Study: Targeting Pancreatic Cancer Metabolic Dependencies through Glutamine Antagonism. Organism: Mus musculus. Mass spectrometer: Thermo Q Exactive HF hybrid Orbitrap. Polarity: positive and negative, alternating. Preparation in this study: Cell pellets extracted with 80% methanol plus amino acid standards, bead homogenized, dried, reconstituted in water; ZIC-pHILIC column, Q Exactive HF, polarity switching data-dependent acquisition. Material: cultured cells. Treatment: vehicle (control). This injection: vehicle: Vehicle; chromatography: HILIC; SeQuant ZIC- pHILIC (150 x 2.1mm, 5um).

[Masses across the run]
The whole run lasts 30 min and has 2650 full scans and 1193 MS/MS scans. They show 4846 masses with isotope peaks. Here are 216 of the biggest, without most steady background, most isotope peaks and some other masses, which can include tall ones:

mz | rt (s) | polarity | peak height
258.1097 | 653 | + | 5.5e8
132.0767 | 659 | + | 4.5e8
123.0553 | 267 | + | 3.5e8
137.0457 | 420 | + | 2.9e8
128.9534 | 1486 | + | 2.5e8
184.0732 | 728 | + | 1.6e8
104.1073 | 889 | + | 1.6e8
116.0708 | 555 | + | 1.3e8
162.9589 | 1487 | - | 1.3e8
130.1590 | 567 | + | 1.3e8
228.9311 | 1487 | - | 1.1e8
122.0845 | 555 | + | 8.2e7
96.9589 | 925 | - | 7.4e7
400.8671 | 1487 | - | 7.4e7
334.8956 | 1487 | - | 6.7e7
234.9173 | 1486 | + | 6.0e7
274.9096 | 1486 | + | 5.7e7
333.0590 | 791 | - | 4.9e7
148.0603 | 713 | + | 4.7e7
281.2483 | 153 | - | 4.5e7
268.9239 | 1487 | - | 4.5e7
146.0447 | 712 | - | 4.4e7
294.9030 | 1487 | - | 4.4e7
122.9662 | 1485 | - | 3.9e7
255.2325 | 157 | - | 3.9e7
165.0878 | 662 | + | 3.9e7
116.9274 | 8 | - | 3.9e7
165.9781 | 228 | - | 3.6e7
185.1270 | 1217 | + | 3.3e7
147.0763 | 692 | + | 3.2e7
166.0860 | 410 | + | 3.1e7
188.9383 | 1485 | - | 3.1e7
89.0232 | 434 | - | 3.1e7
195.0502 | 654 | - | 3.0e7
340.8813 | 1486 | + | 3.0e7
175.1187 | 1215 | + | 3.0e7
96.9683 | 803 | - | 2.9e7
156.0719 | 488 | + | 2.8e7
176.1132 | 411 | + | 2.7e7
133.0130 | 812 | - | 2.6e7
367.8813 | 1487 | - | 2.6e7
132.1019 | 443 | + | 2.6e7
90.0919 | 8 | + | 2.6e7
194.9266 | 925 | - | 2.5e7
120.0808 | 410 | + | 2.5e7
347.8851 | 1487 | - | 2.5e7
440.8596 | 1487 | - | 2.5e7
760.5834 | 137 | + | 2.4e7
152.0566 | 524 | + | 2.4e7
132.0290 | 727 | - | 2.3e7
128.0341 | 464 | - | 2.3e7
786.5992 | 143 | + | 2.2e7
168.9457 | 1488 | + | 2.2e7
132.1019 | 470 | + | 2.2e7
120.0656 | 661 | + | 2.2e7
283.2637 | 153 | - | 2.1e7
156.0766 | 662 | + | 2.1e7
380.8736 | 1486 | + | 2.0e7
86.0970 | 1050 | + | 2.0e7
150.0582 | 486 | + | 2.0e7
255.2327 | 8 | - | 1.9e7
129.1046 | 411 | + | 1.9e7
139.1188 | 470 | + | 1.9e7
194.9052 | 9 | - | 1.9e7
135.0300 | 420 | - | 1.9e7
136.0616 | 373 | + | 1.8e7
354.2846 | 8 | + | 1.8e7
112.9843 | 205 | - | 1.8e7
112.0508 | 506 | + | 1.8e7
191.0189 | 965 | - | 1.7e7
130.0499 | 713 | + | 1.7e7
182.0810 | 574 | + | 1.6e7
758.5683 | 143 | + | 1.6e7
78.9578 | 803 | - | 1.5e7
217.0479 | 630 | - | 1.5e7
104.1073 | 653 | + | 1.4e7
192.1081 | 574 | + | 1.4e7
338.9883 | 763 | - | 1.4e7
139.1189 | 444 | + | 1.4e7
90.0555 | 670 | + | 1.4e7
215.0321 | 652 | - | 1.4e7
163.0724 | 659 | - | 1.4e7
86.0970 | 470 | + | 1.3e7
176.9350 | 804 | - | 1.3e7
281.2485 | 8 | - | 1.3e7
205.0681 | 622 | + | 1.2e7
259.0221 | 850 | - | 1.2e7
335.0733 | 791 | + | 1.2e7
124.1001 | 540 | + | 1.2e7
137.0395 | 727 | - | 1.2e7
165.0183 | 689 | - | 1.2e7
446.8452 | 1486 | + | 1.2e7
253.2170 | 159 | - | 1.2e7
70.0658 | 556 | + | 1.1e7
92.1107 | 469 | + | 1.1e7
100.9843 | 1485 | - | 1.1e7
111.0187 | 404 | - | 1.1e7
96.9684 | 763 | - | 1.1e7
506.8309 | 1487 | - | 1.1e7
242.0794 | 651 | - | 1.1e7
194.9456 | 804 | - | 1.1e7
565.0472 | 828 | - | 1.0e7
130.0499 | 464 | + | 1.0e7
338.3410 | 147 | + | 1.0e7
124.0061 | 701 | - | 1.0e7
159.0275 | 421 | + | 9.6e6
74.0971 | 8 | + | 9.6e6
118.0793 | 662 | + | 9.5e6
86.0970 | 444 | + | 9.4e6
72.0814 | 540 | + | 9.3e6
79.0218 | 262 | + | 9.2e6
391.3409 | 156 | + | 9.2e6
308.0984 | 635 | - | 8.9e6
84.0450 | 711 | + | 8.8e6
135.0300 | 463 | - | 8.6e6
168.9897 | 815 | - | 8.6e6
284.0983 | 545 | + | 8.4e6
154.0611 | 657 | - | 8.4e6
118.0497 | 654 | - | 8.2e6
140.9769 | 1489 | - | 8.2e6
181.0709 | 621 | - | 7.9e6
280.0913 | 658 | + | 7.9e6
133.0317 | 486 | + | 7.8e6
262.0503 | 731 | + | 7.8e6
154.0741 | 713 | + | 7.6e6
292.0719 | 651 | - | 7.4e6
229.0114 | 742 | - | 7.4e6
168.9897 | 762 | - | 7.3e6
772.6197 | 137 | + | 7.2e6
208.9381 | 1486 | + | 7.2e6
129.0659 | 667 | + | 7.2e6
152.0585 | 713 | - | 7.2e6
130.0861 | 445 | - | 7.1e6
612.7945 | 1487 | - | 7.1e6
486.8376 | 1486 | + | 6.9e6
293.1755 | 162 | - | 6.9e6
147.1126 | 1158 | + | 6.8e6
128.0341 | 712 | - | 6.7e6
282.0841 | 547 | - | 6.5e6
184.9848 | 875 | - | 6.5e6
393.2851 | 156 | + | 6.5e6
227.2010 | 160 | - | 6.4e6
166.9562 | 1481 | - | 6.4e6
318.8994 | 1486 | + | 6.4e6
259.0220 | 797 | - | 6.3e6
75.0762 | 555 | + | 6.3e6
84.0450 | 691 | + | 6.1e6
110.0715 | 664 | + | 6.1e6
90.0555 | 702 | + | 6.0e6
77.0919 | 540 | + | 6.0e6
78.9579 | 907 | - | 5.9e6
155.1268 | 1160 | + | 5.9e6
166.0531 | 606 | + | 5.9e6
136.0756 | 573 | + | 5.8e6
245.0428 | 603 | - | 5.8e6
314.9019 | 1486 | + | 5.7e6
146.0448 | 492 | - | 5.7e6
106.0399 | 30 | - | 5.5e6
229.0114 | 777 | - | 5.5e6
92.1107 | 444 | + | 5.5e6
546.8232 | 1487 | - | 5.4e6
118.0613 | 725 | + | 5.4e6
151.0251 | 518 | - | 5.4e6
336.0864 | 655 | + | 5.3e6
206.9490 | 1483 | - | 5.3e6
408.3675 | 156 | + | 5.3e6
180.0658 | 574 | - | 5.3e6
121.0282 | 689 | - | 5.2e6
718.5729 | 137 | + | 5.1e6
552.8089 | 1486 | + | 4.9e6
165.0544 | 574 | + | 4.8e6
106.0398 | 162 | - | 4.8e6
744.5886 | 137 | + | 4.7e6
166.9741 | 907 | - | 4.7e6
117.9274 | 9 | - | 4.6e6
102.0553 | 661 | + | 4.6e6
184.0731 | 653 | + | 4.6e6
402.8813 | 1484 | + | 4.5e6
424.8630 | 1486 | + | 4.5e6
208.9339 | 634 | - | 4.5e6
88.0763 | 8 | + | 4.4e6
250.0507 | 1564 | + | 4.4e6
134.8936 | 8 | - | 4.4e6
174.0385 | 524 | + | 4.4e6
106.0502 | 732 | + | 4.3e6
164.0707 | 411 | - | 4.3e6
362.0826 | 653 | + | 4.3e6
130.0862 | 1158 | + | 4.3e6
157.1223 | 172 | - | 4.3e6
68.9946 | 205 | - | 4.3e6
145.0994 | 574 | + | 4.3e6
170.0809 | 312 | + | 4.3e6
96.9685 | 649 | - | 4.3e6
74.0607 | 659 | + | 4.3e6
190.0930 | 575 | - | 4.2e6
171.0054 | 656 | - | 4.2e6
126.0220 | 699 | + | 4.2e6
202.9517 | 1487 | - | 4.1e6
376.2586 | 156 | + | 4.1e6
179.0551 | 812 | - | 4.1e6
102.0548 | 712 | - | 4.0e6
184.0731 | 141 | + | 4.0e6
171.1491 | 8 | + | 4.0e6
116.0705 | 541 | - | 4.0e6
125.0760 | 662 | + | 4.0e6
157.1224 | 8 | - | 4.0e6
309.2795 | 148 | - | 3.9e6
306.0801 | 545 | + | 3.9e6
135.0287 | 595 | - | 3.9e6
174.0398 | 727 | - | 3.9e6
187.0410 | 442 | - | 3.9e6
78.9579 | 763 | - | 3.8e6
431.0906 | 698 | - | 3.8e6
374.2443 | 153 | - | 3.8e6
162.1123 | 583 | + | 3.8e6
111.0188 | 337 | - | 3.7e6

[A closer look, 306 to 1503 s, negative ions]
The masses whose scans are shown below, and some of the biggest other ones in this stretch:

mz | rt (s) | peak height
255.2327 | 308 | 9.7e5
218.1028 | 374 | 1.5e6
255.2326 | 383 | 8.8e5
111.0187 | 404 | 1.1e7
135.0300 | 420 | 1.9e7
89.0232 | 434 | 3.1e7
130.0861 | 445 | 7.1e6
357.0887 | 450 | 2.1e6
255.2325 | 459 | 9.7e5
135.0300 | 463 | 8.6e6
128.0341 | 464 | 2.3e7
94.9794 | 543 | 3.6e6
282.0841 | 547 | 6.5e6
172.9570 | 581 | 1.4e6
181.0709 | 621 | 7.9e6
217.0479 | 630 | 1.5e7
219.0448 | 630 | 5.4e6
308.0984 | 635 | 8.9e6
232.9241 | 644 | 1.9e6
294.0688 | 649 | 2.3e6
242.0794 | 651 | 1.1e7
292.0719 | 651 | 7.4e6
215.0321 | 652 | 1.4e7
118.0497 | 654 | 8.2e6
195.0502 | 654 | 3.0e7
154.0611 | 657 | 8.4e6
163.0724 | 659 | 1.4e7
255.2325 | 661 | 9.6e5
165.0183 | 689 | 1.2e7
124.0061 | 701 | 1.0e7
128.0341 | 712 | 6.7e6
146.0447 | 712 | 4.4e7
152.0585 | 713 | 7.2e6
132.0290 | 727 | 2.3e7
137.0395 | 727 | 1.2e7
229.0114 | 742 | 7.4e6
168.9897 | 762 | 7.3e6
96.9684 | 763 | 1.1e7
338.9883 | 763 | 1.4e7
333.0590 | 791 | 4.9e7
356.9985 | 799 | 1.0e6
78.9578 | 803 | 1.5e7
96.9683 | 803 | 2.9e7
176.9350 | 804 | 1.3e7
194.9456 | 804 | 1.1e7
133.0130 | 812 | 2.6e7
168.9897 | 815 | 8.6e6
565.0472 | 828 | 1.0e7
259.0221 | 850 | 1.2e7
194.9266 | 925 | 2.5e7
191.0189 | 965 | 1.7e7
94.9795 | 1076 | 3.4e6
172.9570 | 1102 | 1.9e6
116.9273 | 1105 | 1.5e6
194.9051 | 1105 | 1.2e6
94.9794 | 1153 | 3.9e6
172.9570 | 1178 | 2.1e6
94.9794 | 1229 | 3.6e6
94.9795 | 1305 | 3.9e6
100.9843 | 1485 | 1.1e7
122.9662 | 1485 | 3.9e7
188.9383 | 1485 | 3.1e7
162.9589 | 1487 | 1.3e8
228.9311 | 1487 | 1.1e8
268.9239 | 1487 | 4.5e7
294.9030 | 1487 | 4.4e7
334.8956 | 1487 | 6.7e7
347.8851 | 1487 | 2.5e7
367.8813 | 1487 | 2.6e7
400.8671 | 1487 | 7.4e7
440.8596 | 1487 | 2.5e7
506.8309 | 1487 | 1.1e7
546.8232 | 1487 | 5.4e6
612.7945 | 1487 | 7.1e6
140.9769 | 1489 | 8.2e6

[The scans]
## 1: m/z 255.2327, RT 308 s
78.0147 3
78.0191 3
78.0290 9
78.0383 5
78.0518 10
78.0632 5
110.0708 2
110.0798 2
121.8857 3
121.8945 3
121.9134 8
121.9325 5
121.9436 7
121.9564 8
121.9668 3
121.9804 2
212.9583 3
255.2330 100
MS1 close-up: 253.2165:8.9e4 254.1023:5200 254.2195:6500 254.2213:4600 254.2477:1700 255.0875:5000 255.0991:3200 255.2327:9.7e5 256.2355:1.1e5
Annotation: C16H31O2-; most likely C16H32O2 as [M-H]-. No structure assigned.

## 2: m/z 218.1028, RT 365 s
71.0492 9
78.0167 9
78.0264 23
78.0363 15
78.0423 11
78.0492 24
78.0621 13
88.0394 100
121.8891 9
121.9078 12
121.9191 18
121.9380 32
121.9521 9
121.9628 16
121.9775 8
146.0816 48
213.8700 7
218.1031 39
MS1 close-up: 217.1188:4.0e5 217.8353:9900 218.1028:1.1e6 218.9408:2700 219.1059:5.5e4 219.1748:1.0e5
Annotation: Ion formula C9H16NO5-; adduct and structure open. A better scan would help confirm this.

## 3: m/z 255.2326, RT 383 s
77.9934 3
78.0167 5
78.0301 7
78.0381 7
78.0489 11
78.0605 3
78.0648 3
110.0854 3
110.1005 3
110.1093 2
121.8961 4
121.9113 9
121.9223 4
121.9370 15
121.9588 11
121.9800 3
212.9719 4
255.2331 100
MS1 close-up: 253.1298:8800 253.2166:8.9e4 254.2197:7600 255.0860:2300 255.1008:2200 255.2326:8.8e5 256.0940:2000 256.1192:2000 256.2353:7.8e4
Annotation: Ion formula probably C16H31O2-. A better scan would help confirm this.

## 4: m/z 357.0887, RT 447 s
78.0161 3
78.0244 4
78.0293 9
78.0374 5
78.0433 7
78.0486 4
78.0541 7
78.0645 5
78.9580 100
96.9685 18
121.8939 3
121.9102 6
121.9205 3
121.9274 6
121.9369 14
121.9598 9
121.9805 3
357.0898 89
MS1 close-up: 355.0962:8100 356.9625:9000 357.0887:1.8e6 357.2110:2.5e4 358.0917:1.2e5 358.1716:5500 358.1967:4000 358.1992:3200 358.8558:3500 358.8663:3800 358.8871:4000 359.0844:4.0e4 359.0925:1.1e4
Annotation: Ion formula C11H22N2O7PS-; adduct and structure open.

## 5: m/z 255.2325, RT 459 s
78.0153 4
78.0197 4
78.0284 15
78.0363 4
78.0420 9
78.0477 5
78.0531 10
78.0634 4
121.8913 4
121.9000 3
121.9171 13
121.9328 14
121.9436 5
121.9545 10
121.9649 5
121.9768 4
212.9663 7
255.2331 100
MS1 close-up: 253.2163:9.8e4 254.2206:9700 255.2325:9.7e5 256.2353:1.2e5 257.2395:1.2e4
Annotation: C16H31O2-; most likely C16H32O2 as [M-H]-. No structure assigned.

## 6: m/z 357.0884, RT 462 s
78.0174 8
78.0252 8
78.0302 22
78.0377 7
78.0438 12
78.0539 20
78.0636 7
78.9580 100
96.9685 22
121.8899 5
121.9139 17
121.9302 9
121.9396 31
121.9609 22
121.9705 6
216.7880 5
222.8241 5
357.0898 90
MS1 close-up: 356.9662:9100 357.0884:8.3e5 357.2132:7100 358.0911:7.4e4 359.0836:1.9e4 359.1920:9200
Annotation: Ion formula C11H22N2O7PS-; adduct and structure open.

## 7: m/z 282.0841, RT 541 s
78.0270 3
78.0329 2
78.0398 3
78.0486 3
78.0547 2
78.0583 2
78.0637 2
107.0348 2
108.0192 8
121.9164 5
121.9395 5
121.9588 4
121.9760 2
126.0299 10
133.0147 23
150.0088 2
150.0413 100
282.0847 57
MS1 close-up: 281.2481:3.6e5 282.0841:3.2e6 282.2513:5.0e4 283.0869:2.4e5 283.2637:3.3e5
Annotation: C10H12N5O5-; most likely C10H13N5O5 as [M-H]-. No structure assigned. A better scan would help confirm this. Confidence 0.93.
Peaks:
- 133.0147 C4H5O5-
- 150.0413 C4H8NO5-
- 282.0847 C10H12N5O5- (precursor)
Ranked candidates for C10H13N5O5 [M-H]-:
- 25% Guanosine, Nc1nc2c(ncn2C2OC(CO)C(O)C2O)c(=O)[nH]1
- 7% Nc1nc2c(cnn2C2OC(CO)C(O)C2O)c(=O)[nH]1
- 7% Crotonoside, Nc1nc(O)nc2c1ncn2C1OC(CO)C(O)C1O
- 5% Nc1nc2c(ncn2CC2OC(O)C(O)C2O)c(=O)[nH]1
- 5% Nc1nc2nn(C3OC(CO)C(O)C3O)cc2c(=O)[nH]1
- 51% other

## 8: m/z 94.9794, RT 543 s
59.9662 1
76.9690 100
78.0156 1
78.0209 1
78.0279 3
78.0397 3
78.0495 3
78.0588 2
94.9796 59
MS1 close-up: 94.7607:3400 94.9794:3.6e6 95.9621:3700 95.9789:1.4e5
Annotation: Reads as inorganic or metal-containing ion. Confidence 0.80.

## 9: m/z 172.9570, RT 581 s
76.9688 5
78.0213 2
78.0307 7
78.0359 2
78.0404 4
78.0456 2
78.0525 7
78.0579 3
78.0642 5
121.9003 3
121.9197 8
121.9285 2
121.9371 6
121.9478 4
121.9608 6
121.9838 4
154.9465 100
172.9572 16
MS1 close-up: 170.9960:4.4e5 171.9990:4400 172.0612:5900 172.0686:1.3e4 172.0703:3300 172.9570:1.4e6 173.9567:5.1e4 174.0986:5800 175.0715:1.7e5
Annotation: Reads as inorganic or metal-containing ion. Confidence 0.80.

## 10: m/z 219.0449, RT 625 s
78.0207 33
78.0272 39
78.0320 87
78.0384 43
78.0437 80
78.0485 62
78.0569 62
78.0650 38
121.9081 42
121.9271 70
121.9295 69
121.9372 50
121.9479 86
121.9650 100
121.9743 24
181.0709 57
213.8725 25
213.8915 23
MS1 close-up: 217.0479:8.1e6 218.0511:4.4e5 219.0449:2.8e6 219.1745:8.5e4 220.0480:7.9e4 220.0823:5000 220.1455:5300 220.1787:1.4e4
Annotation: Precursor loses C2H8NO4P to 78.0272. Formula: undetermined. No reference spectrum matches.

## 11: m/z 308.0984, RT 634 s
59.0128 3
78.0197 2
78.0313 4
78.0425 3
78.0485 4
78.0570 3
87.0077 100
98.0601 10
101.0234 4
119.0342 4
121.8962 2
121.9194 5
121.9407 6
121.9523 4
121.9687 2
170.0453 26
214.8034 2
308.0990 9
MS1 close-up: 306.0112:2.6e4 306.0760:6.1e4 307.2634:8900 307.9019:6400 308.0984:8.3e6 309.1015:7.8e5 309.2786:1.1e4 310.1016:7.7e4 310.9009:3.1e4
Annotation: Ion formula C11H18NO9-; adduct and structure open. A better scan would help confirm this.

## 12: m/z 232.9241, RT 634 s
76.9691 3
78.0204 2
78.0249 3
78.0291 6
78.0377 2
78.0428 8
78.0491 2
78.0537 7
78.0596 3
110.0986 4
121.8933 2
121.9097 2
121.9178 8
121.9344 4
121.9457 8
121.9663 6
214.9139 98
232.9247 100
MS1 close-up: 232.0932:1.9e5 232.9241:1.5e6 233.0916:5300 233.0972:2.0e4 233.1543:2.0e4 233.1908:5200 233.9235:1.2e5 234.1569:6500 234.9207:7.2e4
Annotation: Reads as inorganic or metal-containing ion. A better scan would help confirm this. Confidence 0.78.

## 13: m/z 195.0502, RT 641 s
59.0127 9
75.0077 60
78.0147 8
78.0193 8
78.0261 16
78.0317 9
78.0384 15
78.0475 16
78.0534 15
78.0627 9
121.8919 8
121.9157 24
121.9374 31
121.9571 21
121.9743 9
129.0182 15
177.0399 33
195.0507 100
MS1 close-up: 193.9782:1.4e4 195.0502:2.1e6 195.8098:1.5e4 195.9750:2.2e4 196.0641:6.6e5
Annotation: Ion formula C6H11O7-; adduct and structure open.

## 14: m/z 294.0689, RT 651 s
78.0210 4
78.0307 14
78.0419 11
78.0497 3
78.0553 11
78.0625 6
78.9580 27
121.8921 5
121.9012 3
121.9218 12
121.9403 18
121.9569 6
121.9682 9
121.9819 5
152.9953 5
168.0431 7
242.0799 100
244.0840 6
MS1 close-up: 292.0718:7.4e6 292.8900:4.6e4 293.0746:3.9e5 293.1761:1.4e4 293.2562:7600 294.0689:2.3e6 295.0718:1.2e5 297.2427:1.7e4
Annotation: Ion formula probably C8H20ClNO6P-. The selected precursor is its M+2 isotope peak.

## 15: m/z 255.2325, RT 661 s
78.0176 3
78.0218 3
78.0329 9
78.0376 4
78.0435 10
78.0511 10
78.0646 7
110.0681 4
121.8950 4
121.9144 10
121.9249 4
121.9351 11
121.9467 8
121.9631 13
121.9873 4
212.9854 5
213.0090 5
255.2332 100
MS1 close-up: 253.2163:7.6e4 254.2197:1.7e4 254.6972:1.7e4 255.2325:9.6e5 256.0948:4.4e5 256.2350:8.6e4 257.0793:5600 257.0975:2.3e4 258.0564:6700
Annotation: Ion formula probably C16H31O2-.

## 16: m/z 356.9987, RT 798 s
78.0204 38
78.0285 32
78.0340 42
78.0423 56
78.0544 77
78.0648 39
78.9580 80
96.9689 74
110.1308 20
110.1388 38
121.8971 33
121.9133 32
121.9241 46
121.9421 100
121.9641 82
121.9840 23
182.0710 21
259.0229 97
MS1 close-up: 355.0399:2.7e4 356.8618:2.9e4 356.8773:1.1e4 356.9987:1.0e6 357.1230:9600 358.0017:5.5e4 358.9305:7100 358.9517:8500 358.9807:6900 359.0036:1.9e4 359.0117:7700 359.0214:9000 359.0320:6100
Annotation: Ion formula probably C6H15O13P2-. This spectrum alone may not be enough to confirm it. Much of the strong signal is not assigned to this ion.

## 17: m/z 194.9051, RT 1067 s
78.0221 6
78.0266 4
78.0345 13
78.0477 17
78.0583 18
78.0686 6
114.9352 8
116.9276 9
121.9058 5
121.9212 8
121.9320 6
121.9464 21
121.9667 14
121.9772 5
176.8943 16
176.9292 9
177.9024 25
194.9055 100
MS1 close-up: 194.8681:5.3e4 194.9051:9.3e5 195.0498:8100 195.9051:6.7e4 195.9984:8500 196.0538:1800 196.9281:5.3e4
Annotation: Reads as inorganic or metal-containing ion. Confidence 0.65.

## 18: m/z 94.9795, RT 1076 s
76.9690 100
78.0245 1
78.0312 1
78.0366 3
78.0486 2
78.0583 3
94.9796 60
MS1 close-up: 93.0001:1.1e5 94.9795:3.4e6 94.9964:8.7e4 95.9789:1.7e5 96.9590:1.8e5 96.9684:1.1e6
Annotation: Reads as inorganic or metal-containing ion. Confidence 0.80.

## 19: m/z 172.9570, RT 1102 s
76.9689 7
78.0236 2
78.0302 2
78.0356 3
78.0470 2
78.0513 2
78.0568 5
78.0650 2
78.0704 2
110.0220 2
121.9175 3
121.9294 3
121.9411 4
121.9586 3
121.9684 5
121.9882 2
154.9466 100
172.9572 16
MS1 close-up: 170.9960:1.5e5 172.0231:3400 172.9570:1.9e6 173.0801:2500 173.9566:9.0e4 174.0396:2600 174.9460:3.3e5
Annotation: Reads as inorganic or metal-containing ion. Confidence 0.80.

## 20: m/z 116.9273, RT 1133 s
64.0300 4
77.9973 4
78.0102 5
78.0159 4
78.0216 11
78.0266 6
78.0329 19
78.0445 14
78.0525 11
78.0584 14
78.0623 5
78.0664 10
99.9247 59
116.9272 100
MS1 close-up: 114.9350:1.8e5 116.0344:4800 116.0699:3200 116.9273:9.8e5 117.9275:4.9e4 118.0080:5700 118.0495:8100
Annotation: Reads as inorganic or metal-containing ion. A better scan would help confirm this. Confidence 0.78.

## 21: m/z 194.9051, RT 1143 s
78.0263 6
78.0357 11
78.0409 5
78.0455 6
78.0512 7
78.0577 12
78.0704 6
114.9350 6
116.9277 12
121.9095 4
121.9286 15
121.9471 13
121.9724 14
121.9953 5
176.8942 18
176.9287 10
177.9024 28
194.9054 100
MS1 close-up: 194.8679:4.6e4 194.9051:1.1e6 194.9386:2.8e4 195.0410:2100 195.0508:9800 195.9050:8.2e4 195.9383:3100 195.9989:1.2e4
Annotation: Reads as inorganic or metal-containing ion. Confidence 0.80.

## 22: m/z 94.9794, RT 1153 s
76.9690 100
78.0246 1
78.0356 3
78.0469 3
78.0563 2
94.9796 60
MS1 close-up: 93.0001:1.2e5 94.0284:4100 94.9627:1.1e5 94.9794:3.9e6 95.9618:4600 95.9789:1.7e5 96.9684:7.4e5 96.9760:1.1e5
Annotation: Reads as inorganic or metal-containing ion. Confidence 0.80.

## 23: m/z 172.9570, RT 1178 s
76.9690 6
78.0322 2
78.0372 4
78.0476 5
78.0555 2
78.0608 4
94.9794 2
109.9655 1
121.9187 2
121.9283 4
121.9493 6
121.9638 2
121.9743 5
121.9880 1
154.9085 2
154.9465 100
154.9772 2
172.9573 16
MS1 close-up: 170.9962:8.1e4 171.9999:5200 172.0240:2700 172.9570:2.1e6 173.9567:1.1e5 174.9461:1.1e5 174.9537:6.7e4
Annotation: Reads as inorganic or metal-containing ion. Confidence 0.80.

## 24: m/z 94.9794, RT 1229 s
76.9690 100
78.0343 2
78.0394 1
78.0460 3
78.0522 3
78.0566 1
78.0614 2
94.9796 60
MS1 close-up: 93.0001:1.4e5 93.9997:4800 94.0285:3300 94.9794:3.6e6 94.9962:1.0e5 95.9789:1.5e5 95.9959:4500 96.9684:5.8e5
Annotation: Reads as inorganic or metal-containing ion. Confidence 0.80.

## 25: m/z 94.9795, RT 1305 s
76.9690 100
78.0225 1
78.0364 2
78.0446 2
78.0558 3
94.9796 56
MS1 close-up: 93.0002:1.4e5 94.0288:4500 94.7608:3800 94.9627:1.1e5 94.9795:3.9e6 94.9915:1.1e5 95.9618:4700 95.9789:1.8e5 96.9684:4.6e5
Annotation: Reads as inorganic or metal-containing ion. Confidence 0.80.

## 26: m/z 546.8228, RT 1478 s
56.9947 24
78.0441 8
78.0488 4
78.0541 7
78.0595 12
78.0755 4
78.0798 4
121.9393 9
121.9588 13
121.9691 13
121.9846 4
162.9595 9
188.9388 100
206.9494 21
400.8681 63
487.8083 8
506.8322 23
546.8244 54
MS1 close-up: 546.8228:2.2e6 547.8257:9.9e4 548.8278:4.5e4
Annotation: Reads as inorganic or metal-containing ion. Confidence 0.80.

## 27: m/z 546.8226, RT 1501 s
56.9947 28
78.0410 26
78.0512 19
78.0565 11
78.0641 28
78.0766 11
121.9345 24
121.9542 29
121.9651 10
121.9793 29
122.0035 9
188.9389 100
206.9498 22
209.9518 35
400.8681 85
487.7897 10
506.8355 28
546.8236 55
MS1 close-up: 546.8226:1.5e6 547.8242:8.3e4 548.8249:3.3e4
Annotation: Reads as inorganic or metal-containing ion. Confidence 0.80.

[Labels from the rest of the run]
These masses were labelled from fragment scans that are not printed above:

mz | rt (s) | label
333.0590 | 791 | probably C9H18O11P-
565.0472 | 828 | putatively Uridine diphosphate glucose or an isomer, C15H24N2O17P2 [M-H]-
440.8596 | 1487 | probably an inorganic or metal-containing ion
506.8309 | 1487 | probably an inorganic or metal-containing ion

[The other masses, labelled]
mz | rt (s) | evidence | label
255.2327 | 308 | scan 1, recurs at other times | probably C16H32O2 [M-H]- (perhaps background, or a peak's tail)
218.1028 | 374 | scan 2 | probably C9H16NO5-
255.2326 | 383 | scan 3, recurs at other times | tentatively C16H31O2- (perhaps background, or a peak's tail)
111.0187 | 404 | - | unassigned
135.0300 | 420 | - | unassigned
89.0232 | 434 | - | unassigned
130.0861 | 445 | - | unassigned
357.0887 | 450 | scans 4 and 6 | probably C11H22N2O7PS-
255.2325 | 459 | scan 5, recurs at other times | probably C16H32O2 [M-H]- (perhaps background, or a peak's tail)
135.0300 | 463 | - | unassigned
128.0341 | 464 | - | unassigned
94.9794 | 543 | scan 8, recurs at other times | probably an inorganic or metal-containing ion (perhaps background, or a peak's tail)
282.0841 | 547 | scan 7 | probably C10H13N5O5 [M-H]-
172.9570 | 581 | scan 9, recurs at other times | probably an inorganic or metal-containing ion (perhaps background, or a peak's tail)
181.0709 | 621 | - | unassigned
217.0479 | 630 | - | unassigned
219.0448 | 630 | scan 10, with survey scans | probably an isotope peak of 217.0479
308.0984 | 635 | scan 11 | probably C11H18NO9-
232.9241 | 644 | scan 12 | probably an inorganic or metal-containing ion
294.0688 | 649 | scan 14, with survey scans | probably an isotope peak of 292.0719
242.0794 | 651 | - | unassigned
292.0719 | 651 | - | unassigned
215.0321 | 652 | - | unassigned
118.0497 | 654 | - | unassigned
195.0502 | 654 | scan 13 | probably C6H11O7-
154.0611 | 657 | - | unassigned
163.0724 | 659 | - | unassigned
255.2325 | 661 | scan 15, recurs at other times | tentatively C16H31O2- (perhaps background, or a peak's tail)
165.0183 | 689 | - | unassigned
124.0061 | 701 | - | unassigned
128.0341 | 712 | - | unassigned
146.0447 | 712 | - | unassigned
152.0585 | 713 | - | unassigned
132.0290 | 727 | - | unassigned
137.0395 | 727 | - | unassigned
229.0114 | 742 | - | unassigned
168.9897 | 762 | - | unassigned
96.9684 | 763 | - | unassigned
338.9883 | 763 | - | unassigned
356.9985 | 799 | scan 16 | tentatively C6H15O13P2- (the spectrum may be mixed)
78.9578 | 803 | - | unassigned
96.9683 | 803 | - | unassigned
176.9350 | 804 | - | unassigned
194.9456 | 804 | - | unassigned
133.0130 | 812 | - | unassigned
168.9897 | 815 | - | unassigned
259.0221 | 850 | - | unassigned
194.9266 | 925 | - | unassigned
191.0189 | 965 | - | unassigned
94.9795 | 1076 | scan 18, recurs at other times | probably an inorganic or metal-containing ion (perhaps background, or a peak's tail)
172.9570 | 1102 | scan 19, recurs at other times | probably an inorganic or metal-containing ion (perhaps background, or a peak's tail)
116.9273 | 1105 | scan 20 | probably an inorganic or metal-containing ion
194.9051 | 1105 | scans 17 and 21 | probably an inorganic or metal-containing ion
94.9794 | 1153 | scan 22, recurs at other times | probably an inorganic or metal-containing ion (perhaps background, or a peak's tail)
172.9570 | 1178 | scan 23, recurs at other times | probably an inorganic or metal-containing ion (perhaps background, or a peak's tail)
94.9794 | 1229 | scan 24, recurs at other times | probably an inorganic or metal-containing ion (perhaps background, or a peak's tail)
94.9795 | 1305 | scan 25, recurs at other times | probably an inorganic or metal-containing ion (perhaps background, or a peak's tail)
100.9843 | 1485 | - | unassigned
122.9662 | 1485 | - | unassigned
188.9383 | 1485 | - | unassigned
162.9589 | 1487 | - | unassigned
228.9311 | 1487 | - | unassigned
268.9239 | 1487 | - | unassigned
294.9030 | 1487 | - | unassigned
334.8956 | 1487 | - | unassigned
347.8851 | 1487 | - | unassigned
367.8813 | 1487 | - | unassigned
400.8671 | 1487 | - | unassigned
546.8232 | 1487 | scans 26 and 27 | probably an inorganic or metal-containing ion
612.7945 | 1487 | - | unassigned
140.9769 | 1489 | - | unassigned